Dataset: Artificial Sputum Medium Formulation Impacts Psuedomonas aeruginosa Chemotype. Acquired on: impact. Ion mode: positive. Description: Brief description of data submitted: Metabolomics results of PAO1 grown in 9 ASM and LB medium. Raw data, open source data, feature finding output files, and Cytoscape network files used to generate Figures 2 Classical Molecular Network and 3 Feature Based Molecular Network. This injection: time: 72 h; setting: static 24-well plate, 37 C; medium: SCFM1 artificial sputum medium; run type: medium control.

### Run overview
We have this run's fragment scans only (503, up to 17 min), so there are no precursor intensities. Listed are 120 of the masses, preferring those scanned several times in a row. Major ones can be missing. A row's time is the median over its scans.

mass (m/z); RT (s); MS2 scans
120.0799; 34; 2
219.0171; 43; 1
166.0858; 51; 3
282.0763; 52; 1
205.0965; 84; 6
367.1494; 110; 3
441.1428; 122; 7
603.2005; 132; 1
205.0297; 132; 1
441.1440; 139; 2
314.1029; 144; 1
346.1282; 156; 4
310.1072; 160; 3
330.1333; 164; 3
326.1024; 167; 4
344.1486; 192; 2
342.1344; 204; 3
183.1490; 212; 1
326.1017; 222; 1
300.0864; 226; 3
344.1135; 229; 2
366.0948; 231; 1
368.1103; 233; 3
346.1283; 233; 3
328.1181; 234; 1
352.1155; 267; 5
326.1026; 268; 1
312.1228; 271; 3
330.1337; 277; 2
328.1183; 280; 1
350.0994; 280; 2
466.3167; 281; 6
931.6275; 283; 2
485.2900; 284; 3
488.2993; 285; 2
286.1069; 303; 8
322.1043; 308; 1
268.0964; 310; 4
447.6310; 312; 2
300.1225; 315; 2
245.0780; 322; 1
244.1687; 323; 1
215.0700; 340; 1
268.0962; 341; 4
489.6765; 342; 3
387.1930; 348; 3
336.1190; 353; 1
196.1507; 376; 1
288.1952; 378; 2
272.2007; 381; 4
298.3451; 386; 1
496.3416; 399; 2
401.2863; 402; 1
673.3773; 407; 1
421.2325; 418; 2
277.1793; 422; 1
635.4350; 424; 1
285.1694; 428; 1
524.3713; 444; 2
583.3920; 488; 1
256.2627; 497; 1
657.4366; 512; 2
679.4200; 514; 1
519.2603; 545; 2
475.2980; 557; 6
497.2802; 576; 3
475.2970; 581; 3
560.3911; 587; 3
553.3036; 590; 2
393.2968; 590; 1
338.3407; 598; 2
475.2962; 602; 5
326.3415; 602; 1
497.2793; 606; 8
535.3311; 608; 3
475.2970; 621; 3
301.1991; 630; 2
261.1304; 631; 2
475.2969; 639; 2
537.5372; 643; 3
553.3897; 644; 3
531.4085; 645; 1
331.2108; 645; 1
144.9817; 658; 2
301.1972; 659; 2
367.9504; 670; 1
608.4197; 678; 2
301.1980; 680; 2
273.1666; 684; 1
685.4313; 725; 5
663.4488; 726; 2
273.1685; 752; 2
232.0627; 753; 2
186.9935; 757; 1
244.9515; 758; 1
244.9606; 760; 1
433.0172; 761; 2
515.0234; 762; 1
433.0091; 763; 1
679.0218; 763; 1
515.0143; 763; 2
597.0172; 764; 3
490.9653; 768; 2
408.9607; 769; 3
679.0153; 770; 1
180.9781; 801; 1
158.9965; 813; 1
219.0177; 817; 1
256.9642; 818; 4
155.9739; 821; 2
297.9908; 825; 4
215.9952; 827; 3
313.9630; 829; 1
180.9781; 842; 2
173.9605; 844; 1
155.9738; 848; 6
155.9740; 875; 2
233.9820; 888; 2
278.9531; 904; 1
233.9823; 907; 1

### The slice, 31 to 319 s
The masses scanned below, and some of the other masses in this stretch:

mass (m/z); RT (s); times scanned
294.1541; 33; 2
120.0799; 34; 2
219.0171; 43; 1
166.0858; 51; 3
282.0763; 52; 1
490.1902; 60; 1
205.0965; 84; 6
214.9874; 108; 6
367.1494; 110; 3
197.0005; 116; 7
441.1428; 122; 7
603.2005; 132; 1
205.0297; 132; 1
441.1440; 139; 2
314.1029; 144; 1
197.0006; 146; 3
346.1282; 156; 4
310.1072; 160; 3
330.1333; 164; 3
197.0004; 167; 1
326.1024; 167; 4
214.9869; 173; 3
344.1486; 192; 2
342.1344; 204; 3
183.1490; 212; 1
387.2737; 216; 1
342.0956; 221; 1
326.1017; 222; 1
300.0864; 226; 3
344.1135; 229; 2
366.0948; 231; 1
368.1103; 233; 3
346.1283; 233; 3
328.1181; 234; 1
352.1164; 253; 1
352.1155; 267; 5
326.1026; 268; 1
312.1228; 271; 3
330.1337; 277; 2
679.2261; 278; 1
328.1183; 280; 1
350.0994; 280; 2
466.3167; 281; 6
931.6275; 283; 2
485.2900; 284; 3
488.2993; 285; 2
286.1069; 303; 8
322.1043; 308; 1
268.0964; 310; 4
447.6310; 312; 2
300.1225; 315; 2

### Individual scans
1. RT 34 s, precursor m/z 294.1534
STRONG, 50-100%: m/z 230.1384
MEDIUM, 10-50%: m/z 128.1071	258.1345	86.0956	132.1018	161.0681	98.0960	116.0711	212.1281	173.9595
Likely formula C12H23NO7 ([M+H]+, ion C12H24NO7+). Estimated probability 0.99.
Possible structures for C12H23NO7 [M+H]+ (probability): CC(C)CC(NC(C=O)C(O)C(O)C(O)CO)C(=O)O 0.10 | something else 0.90
Fragment ions: m/z 86.0956 C5H12N+ | m/z 98.0960 C6H12N+ | m/z 116.0711 C5H10NO2+ | m/z 128.1071 C7H14NO+ | m/z 132.1018 C6H14NO2+ | m/z 212.1281 C11H18NO3+ | m/z 230.1384 C11H20NO4+ | m/z 258.1345 C12H20NO5+

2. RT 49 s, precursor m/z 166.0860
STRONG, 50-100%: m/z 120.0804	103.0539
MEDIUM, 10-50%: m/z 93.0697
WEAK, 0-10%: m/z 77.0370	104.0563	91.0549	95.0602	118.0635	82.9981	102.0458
Neutral formula C9H11NO2 ([M+H]+); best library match Phenylalanine, SMILES NC(Cc1ccccc1)C(=O)O.
Fragment ions: m/z 91.0549 C7H7+ benzyl/tropylium | m/z 93.0697 C7H9+ (*Cc1ccccc1) | m/z 103.0539 C8H7+ | m/z 120.0804 C8H10N+ phenylalanine immonium

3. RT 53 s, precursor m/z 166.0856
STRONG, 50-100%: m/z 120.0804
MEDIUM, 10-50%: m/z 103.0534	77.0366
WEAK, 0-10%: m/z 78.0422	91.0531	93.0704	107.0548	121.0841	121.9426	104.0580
C9H11NO2, seen as [M+H]+; assigned to Phenylalanine, NC(Cc1ccccc1)C(=O)O. Estimated probability 0.92.
Possible structures for C9H11NO2 [M+H]+ (probability): Phenylalanine, NC(Cc1ccccc1)C(=O)O 0.92 | something else 0.08
Fragment ions: m/z 91.0531 C7H7+ benzyl/tropylium | m/z 93.0704 C7H9+ (*Cc1ccccc1) | m/z 103.0534 C8H7+ | m/z 120.0804 C8H10N+ phenylalanine immonium

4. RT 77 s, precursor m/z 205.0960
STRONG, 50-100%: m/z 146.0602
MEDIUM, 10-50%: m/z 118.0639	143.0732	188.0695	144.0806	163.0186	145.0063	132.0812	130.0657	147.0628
Formula C11H12N2O2, ion [M+H]+. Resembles Tryptophan (NC(Cc1c[nH]c2ccccc12)C(=O)O) but not peak for peak; possibly an isomer.
Fragment ions: m/z 118.0639 C8H8N+ | m/z 130.0657 C9H8N+ | m/z 132.0812 C9H10N+ | m/z 144.0806 C10H10N+ | m/z 146.0602 C9H8NO+ | m/z 188.0695 C11H10NO2+

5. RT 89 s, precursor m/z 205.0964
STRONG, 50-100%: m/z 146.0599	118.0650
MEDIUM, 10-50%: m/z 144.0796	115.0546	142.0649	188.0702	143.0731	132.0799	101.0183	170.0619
Level 2: Tryptophan | C11H12N2O2 | [M+H]+ | NC(Cc1c[nH]c2ccccc12)C(=O)O.
Fragment ions: m/z 115.0546 C9H7+ | m/z 118.0650 C8H8N+ (*c1c[nH]c2ccccc12) | m/z 132.0799 C9H10N+ (*Cc1c[nH]c2ccccc12) | m/z 142.0649 C10H8N+ | m/z 144.0796 C10H10N+ | m/z 146.0599 C9H8NO+ | m/z 188.0702 C11H10NO2+

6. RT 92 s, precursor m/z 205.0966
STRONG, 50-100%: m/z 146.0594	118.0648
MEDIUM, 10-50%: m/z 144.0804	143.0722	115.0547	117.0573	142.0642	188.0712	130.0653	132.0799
C11H12N2O2, seen as [M+H]+. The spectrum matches Tryptophan, NC(Cc1c[nH]c2ccccc12)C(=O)O (MSI level 2).
Fragment ions: m/z 115.0547 C9H7+ | m/z 118.0648 C8H8N+ (*c1c[nH]c2ccccc12) | m/z 130.0653 C9H8N+ indolylmethyl (quinolinium) | m/z 132.0799 C9H10N+ (*Cc1c[nH]c2ccccc12) | m/z 142.0642 C10H8N+ | m/z 144.0804 C10H10N+ | m/z 146.0594 C9H8NO+ | m/z 188.0712 C11H10NO2+

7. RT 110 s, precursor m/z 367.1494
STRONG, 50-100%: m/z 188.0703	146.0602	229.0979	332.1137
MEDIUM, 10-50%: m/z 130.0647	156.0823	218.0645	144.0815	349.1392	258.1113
Likely formula C17H22N2O7 ([M+H]+, ion C17H23N2O7+). Estimated probability 0.94.
Possible structures for C17H22N2O7 [M+H]+ (probability): 1-beta-D-Glucopyranosyl-L-tryptophan, NC(Cc1cn(C2OC(CO)C(O)C(O)C2O)c2ccccc12)C(=O)O 0.18 | O=CC(NC(Cc1c[nH]c2ccccc12)C(=O)O)C(O)C(O)C(O)CO (in silico) 0.04 | something else 0.78
Fragment ions: m/z 130.0647 C9H8N+ | m/z 144.0815 C10H10N+ | m/z 146.0602 C9H8NO+ | m/z 188.0703 C11H10NO2+ | m/z 218.0645 C8H12NO6+ | m/z 229.0979 C13H13N2O2+ | m/z 258.1113 C15H16NO3+ | m/z 332.1137 C17H18NO6+ | m/z 349.1392 C17H21N2O6+

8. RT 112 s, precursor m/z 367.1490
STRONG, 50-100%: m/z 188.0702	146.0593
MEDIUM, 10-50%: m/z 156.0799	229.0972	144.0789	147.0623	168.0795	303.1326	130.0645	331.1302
Tentatively 1-beta-D-Glucopyranosyl-L-tryptophan, NC(Cc1cn(C2OC(CO)C(O)C(O)C2O)c2ccccc12)C(=O)O (C17H22N2O7, [M+H]+). Estimated probability 0.67.
Possible structures for C17H22N2O7 [M+H]+ (probability): 1-beta-D-Glucopyranosyl-L-tryptophan, NC(Cc1cn(C2OC(CO)C(O)C(O)C2O)c2ccccc12)C(=O)O 0.67 | Tryptophan 2-C-mannoside, NC(Cc1c(C2OC(CO)C(O)C(O)C2O)[nH]c2ccccc12)C(=O)O 0.09 | something else 0.24
Fragment ions: m/z 130.0645 C9H8N+ | m/z 146.0593 C9H8NO+ | m/z 156.0799 C11H10N+ | m/z 168.0795 C12H10N+ | m/z 188.0702 C11H10NO2+ | m/z 229.0972 C13H13N2O2+ | m/z 303.1326 C16H19N2O4+ | m/z 331.1302 C17H19N2O5+

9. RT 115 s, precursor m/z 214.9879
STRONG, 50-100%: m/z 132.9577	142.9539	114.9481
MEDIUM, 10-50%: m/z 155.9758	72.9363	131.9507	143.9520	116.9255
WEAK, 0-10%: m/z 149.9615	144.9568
Likely inorganic or metal-containing ion. Estimated probability 0.80.

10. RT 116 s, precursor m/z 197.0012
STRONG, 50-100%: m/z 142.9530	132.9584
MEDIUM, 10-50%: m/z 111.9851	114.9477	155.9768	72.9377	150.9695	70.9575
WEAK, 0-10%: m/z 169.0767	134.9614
Likely inorganic or metal-containing ion. Estimated probability 0.80.

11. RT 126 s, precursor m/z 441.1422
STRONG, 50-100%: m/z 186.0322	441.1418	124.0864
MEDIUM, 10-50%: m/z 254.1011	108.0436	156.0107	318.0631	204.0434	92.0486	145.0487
[M+H]+ of C18H24N4O7S, probably Cc1cc(C)nc(NS(=O)(=O)c2ccc(NC3OC(CO)C(O)C(O)C3O)cc2)n1. Estimated probability 0.77.
Possible structures for C18H24N4O7S [M+H]+ (probability): Cc1cc(C)nc(NS(=O)(=O)c2ccc(NC3OC(CO)C(O)C(O)C3O)cc2)n1 0.77 | something else 0.23
Fragment ions: m/z 92.0486 C6H6N+ | m/z 108.0436 C6H6NO+ | m/z 124.0864 C6H10N3+ (*Nc1nc(C)cc(C)n1) | m/z 145.0487 C6H9O4+ | m/z 156.0107 C6H6NO2S+ | m/z 318.0631 C12H16NO7S+ (*S(=O)(=O)c1ccc(NC2OC(CO)C(O)C(O)C2O)cc1) | m/z 441.1418 precursor

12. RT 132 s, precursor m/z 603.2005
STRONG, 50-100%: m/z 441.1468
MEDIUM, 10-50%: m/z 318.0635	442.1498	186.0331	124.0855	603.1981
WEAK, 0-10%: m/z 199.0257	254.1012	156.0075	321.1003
Neutral losses: C6H10O5 to 441.1468.

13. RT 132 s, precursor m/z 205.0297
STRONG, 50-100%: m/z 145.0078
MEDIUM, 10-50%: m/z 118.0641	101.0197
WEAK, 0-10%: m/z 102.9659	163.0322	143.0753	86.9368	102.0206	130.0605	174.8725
Neutral losses: C2H4O2 to 145.0078.

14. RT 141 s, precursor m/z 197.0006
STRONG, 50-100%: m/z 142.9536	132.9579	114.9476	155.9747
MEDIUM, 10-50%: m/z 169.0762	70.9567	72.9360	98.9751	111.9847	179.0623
Likely inorganic or metal-containing ion. Estimated probability 0.80.

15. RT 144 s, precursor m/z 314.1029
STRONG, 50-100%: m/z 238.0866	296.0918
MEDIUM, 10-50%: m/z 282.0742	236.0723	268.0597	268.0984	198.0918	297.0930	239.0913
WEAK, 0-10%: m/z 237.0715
Best ion formula, uncertain: C17H16NO5+. Estimated probability 0.63.
Fragment ions: m/z 198.0918 C13H12NO+ | m/z 238.0866 C15H12NO2+ | m/z 268.0597 C15H10NO4+ | m/z 268.0984 C16H14NO3+ | m/z 282.0742 C16H12NO4+ | m/z 296.0918 C17H14NO4+

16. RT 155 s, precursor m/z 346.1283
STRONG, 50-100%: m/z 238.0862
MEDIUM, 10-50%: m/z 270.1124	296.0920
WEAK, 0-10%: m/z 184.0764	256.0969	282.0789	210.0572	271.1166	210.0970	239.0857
Best ion formula, uncertain: C18H20NO6+. Estimated probability 0.54.
Fragment ions: m/z 184.0764 C12H10NO+ | m/z 238.0862 C15H12NO2+ | m/z 256.0969 C15H14NO3+ | m/z 270.1124 C16H16NO3+ | m/z 296.0920 C17H14NO4+

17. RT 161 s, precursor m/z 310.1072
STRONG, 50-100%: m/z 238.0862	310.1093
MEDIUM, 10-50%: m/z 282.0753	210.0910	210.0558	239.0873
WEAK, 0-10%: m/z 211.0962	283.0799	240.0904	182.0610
Best ion formula, uncertain: C18H16NO4+. Estimated probability 0.58.
Fragment ions: m/z 182.0610 C12H8NO+ | m/z 210.0558 C13H8NO2+ | m/z 210.0910 C14H12NO+ | m/z 238.0862 C15H12NO2+ | m/z 282.0753 C16H12NO4+ | m/z 310.1093 precursor

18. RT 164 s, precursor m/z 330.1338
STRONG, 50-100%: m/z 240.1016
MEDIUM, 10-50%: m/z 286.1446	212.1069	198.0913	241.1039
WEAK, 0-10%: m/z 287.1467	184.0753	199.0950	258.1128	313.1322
Likely formula C18H19NO5 ([M+H]+, ion C18H20NO5+). Estimated probability 0.72.
Fragment ions: m/z 184.0753 C12H10NO+ | m/z 198.0913 C13H12NO+ | m/z 212.1069 C14H14NO+ | m/z 240.1016 C15H14NO2+ | m/z 286.1446 C17H20NO3+

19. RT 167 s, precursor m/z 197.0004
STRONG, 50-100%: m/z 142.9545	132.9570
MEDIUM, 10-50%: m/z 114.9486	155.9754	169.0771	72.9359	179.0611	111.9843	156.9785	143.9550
Likely inorganic or metal-containing ion. Estimated probability 0.80.

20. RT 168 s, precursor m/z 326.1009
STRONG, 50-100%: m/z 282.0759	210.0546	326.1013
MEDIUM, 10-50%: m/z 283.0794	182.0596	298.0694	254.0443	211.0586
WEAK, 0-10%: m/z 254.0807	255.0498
Likely formula C18H15NO5 ([M+H]+, ion C18H16NO5+). Estimated probability 0.73.
Fragment ions: m/z 182.0596 C12H8NO+ | m/z 210.0546 C13H8NO2+ | m/z 254.0443 C14H8NO4+ | m/z 254.0807 C15H12NO3+ | m/z 282.0759 C16H12NO4+ | m/z 298.0694 C16H12NO5+ | m/z 326.1013 precursor

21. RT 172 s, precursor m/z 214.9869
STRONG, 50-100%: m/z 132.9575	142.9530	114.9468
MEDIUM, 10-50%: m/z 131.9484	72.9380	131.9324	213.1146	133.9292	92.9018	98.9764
Likely inorganic or metal-containing ion. Estimated probability 0.80.

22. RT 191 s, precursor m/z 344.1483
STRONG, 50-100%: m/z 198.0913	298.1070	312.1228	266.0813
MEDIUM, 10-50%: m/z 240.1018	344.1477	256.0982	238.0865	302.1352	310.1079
Likely formula C19H21NO5 ([M+H]+, ion C19H22NO5+). Estimated probability 0.76.
Fragment ions: m/z 198.0913 C13H12NO+ | m/z 238.0865 C15H12NO2+ | m/z 240.1018 C15H14NO2+ | m/z 256.0982 C15H14NO3+ | m/z 266.0813 C16H12NO3+ | m/z 298.1070 C17H16NO4+ | m/z 310.1079 C18H16NO4+ | m/z 312.1228 C18H18NO4+ | m/z 344.1477 precursor

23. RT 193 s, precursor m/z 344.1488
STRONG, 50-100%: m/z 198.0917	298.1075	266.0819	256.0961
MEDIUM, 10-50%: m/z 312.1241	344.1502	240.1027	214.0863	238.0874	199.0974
Likely formula C19H21NO5 ([M+H]+, ion C19H22NO5+). Estimated probability 0.77.
Fragment ions: m/z 198.0917 C13H12NO+ | m/z 214.0863 C13H12NO2+ | m/z 238.0874 C15H12NO2+ | m/z 240.1027 C15H14NO2+ | m/z 256.0961 C15H14NO3+ | m/z 266.0819 C16H12NO3+ | m/z 298.1075 C17H16NO4+ | m/z 312.1241 C18H18NO4+ | m/z 344.1502 precursor

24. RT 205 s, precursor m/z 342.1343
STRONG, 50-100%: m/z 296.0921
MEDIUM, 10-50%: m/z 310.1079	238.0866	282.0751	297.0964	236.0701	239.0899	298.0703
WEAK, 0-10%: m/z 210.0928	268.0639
Composition C19H20NO5+; not identified further. Estimated probability 0.98.
Fragment ions: m/z 236.0701 C15H10NO2+ | m/z 238.0866 C15H12NO2+ | m/z 282.0751 C16H12NO4+ | m/z 296.0921 C17H14NO4+ | m/z 298.0703 C16H12NO5+ | m/z 310.1079 C18H16NO4+

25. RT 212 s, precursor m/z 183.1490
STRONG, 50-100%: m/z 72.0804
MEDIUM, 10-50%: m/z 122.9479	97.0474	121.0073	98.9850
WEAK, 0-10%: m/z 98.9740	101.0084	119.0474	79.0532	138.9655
Likely formula C10H18N2O ([M+H]+, ion C10H19N2O+). Estimated probability 0.76.
Fragment ions: m/z 72.0804 C4H10N+ | m/z 79.0532 C6H7+

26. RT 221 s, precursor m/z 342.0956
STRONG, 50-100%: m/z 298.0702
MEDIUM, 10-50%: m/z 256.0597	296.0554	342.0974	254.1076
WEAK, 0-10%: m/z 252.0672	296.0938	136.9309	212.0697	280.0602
Best ion formula, uncertain: C18H16NO6+. Estimated probability 0.80.
Fragment ions: m/z 212.0697 C13H10NO2+ | m/z 256.0597 C14H10NO4+ | m/z 280.0602 C16H10NO4+ | m/z 296.0554 C16H10NO5+ | m/z 298.0702 C16H12NO5+ | m/z 342.0974 precursor

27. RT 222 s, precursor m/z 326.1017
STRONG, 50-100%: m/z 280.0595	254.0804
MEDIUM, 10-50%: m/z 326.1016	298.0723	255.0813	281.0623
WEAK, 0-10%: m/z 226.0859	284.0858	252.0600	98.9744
Best ion formula, uncertain: C18H16NO5+. Estimated probability 0.55.
Fragment ions: m/z 226.0859 C14H12NO2+ | m/z 254.0804 C15H12NO3+ | m/z 280.0595 C16H10NO4+ | m/z 298.0723 C16H12NO5+ | m/z 326.1016 precursor

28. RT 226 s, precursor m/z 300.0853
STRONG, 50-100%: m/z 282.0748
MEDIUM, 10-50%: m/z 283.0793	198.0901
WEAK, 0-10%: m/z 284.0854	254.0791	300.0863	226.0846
Likely formula C16H13NO5 ([M+H]+, ion C16H14NO5+). Estimated probability 0.87.
Fragment ions: m/z 198.0901 C13H12NO+ | m/z 282.0748 C16H12NO4+ | m/z 300.0863 precursor

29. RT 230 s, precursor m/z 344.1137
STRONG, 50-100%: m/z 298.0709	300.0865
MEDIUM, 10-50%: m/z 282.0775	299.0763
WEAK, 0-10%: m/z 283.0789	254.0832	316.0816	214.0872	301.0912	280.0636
Composition C18H18NO6+; not identified further. Estimated probability 0.92.
Fragment ions: m/z 214.0872 C13H12NO2+ | m/z 282.0775 C16H12NO4+ | m/z 298.0709 C16H12NO5+ | m/z 300.0865 C16H14NO5+ | m/z 316.0816 C16H14NO6+

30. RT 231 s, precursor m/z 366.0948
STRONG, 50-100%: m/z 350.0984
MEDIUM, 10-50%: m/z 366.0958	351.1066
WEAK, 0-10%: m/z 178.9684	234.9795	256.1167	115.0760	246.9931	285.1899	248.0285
Best ion formula, uncertain: C18H17NNaO6+. This ion alone may not settle the call.

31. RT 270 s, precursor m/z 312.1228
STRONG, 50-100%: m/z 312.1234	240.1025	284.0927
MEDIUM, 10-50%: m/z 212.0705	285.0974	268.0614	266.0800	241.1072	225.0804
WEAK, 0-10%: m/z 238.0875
Composition C18H18NO4+; not identified further. Estimated probability 1.00.
Fragment ions: m/z 212.0705 C13H10NO2+ | m/z 238.0875 C15H12NO2+ | m/z 240.1025 C15H14NO2+ | m/z 266.0800 C16H12NO3+ | m/z 268.0614 C15H10NO4+ | m/z 284.0927 C16H14NO4+ | m/z 312.1234 precursor

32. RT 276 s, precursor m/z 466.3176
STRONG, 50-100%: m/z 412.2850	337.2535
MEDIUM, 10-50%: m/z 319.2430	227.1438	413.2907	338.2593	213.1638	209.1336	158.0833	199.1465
C26H43NO6, [M+H]+: glycocholic acid or an isomer (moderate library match). C1(O)CCC2(C)C(C1)CC(O)C1C2CC(O)C2(C)C(C(C)CCC(=O)NCC(=O)O)CCC12.
Fragment ions: m/z 199.1465 C15H19+ | m/z 209.1336 C16H17+ | m/z 213.1638 C16H21+ | m/z 227.1438 C16H19O+ | m/z 319.2430 C24H31+ | m/z 337.2535 C24H33O+ | m/z 412.2850 C26H38NO3+

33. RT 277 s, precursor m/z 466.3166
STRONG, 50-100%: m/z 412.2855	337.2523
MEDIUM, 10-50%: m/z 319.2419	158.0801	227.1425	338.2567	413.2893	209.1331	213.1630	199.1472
Level 3: C26H43NO6 | [M+H]+ | glycocholic acid or isomer | CC(CCC(=O)NCC(=O)O)C1CCC2C3C(O)CC4CC(O)CCC4(C)C3CC(O)C12C Alternative with the same formula: glycohyocholic acid (CC(CCC(=O)NCC(=O)O)C1CCC2C3C(O)C(O)C4CC(O)CCC4(C)C3CCC12C).
Fragment ions: m/z 158.0801 C7H12NO3+ | m/z 199.1472 C15H19+ | m/z 209.1331 C16H17+ | m/z 213.1630 C16H21+ | m/z 227.1425 C16H19O+ | m/z 319.2419 C24H31+ | m/z 337.2523 C24H33O+ | m/z 412.2855 C26H38NO3+

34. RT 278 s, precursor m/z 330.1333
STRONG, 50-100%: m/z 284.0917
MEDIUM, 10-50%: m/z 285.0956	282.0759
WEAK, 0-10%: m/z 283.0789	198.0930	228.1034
Likely formula C18H19NO5 ([M+H]+, ion C18H20NO5+). Estimated probability 0.96.
Fragment ions: m/z 282.0759 C16H12NO4+ | m/z 284.0917 C16H14NO4+

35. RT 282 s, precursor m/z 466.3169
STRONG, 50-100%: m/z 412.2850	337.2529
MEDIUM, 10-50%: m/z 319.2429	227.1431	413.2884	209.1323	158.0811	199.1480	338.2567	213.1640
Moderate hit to glycocholic acid, CC(CCC(=O)NCC(=O)O)C1CCC2C3C(O)CC4CC(O)CCC4(C)C3CC(O)C12C; C26H43NO6 as [M+H]+. The formula is firmer than the structure. Could also be glycohyocholic acid (CC(CCC(=O)NCC(=O)O)C1CCC2C3C(O)C(O)C4CC(O)CCC4(C)C3CCC12C).
Fragment ions: m/z 158.0811 C7H12NO3+ | m/z 199.1480 C15H19+ | m/z 209.1323 C16H17+ | m/z 213.1640 C16H21+ | m/z 227.1431 C16H19O+ | m/z 319.2429 C24H31+ | m/z 337.2529 C24H33O+ | m/z 412.2850 C26H38NO3+

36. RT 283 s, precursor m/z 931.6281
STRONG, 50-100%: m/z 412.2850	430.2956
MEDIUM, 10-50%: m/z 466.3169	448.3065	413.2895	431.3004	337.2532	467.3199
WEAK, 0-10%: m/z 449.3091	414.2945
Appears at about the same time as scan 32, and the two masses fit one molecule, C26H43NO6, as [M+H]+ there and [2M+H]+ here. So this ion is probably C52H87N2O12+.
Fragment ions: m/z 337.2532 C24H33O+ | m/z 412.2850 C26H38NO3+ | m/z 430.2956 C26H40NO4+ | m/z 448.3065 C26H42NO5+ | m/z 466.3169 C26H44NO6+

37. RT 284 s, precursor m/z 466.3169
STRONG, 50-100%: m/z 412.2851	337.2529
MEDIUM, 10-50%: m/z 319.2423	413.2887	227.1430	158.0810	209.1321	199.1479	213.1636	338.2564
Level 2: glycocholic acid | C26H43NO6 | [M+H]+ | CC(CCC(=O)NCC(=O)O)C1CCC2C3C(O)CC4CC(O)CCC4(C)C3CC(O)C12C.
Fragment ions: m/z 158.0810 C7H12NO3+ (*C(C)CCC(=O)NCC(=O)O) | m/z 199.1479 C15H19+ | m/z 209.1321 C16H17+ | m/z 213.1636 C16H21+ | m/z 227.1430 C16H19O+ | m/z 319.2423 C24H31+ | m/z 337.2529 C24H33O+ | m/z 412.2851 C26H38NO3+

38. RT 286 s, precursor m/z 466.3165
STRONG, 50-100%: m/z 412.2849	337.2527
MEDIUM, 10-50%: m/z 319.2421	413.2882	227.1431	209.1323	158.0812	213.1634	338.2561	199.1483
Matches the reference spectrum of glycocholic acid. Formula C26H43NO6, ion [M+H]+, structure CC(CCC(=O)NCC(=O)O)C1CCC2C3C(O)CC4CC(O)CCC4(C)C3CC(O)C12C. Ambiguous: glycohyocholic acid (CC(CCC(=O)NCC(=O)O)C1CCC2C3C(O)C(O)C4CC(O)CCC4(C)C3CCC12C) fits too.
Fragment ions: m/z 158.0812 C7H12NO3+ | m/z 199.1483 C15H19+ | m/z 209.1323 C16H17+ | m/z 213.1634 C16H21+ | m/z 227.1431 C16H19O+ | m/z 319.2421 C24H31+ | m/z 337.2527 C24H33O+ | m/z 412.2849 C26H38NO3+

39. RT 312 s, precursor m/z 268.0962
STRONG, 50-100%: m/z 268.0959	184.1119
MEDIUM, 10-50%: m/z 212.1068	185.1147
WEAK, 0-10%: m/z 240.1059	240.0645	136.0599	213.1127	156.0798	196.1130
Composition C16H14NO3+; not identified further. Estimated probability 0.99.
Fragment ions: m/z 156.0798 C11H10N+ | m/z 184.1119 C13H14N+ | m/z 196.1130 C14H14N+ | m/z 212.1068 C14H14NO+ | m/z 240.0645 C14H10NO3+ | m/z 268.0959 precursor

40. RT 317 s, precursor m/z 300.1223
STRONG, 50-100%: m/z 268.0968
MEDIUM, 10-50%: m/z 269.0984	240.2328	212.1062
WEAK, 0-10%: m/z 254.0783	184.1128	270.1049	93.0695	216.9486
Likely formula C17H17NO4 ([M+H]+, ion C17H18NO4+). Estimated probability 0.90.
Possible structures for C17H17NO4 [M+H]+ (probability): COC(=O)c1cc2cc3c4c(c2oc1=O)CCCN4CCC3 (in silico) 0.21 | something else 0.79
Fragment ions: m/z 184.1128 C13H14N+ | m/z 212.1062 C14H14NO+ | m/z 268.0968 C16H14NO3+

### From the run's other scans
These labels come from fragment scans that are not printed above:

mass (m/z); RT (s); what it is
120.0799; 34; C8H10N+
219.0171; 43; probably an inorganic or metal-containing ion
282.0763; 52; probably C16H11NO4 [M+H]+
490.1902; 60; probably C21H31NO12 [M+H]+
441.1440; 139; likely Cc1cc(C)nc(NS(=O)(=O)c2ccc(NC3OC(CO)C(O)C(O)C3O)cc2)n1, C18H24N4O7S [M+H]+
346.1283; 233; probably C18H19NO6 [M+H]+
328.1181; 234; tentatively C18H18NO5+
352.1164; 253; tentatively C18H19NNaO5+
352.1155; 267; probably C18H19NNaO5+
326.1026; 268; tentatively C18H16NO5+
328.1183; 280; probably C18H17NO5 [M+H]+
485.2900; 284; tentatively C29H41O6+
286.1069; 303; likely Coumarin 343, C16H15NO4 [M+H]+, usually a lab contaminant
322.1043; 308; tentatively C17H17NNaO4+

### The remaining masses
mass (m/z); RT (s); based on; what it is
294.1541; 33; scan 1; probably C12H23NO7 [M+H]+
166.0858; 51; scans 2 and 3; putatively Phenylalanine, C9H11NO2 [M+H]+
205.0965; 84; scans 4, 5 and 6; putatively Tryptophan, C11H12N2O2 [M+H]+
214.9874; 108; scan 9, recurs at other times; probably an inorganic or metal-containing ion (perhaps background, or a peak's tail)
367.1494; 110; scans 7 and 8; tentatively 1-beta-D-Glucopyranosyl-L-tryptophan, C17H22N2O7 [M+H]+
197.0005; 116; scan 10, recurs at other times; probably an inorganic or metal-containing ion (perhaps background, or a peak's tail)
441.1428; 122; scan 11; likely Cc1cc(C)nc(NS(=O)(=O)c2ccc(NC3OC(CO)C(O)C(O)C3O)cc2)n1, C18H24N4O7S [M+H]+
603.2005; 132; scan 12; unknown
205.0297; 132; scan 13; unknown
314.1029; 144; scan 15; tentatively C17H16NO5+
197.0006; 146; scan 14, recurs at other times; probably an inorganic or metal-containing ion (perhaps background, or a peak's tail)
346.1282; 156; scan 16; tentatively C18H20NO6+
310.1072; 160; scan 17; tentatively C18H16NO4+
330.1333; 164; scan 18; probably C18H19NO5 [M+H]+
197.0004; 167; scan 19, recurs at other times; probably an inorganic or metal-containing ion (perhaps background, or a peak's tail)
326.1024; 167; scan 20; probably C18H15NO5 [M+H]+
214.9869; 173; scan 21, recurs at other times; probably an inorganic or metal-containing ion (perhaps background, or a peak's tail)
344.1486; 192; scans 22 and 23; probably C19H21NO5 [M+H]+
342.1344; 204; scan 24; C19H20NO5+
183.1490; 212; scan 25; probably C10H18N2O [M+H]+
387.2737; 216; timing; probably [2M+Na]+ of the molecule that gives 183.1490 (C10H18N2O)
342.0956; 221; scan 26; tentatively C18H16NO6+
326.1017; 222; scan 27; tentatively C18H16NO5+
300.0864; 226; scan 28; probably C16H13NO5 [M+H]+
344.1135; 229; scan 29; C18H18NO6+
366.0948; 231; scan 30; tentatively C18H17NNaO6+
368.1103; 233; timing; probably [M+Na]+ of the molecule that gives 346.1283 (C18H19NO6)
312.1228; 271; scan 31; C18H18NO4+
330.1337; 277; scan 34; probably C18H19NO5 [M+H]+
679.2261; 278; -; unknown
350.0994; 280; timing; probably [M+Na]+ of the molecule that gives 328.1183 (C18H17NO5)
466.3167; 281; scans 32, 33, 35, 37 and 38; putatively glycocholic acid, C26H43NO6 [M+H]+
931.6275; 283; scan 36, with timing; probably [2M+H]+ of the molecule that gives 466.3167 (putatively glycocholic acid)
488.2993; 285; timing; probably [M+Na]+ of the molecule that gives 466.3167 (putatively glycocholic acid)
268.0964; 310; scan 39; C16H14NO3+
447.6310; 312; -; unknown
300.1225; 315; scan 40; probably C17H17NO4 [M+H]+

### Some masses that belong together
- At 212 s, 2 masses probably come from one molecule, C10H18N2O: 183.1490 [M+H]+ and 387.2737 [2M+Na]+.
- At 233 s, 2 masses probably come from one molecule, C18H19NO6: 346.1283 [M+H]+ and 368.1103 [M+Na]+.
- At 280 s, 2 masses probably come from one molecule, C18H17NO5: 328.1183 [M+H]+ and 350.0994 [M+Na]+.
- At 281 s, 3 masses probably come from one molecule, putatively glycocholic acid (C26H43NO6): 466.3167 [M+H]+, 488.2993 [M+Na]+ and 931.6275 [2M+H]+.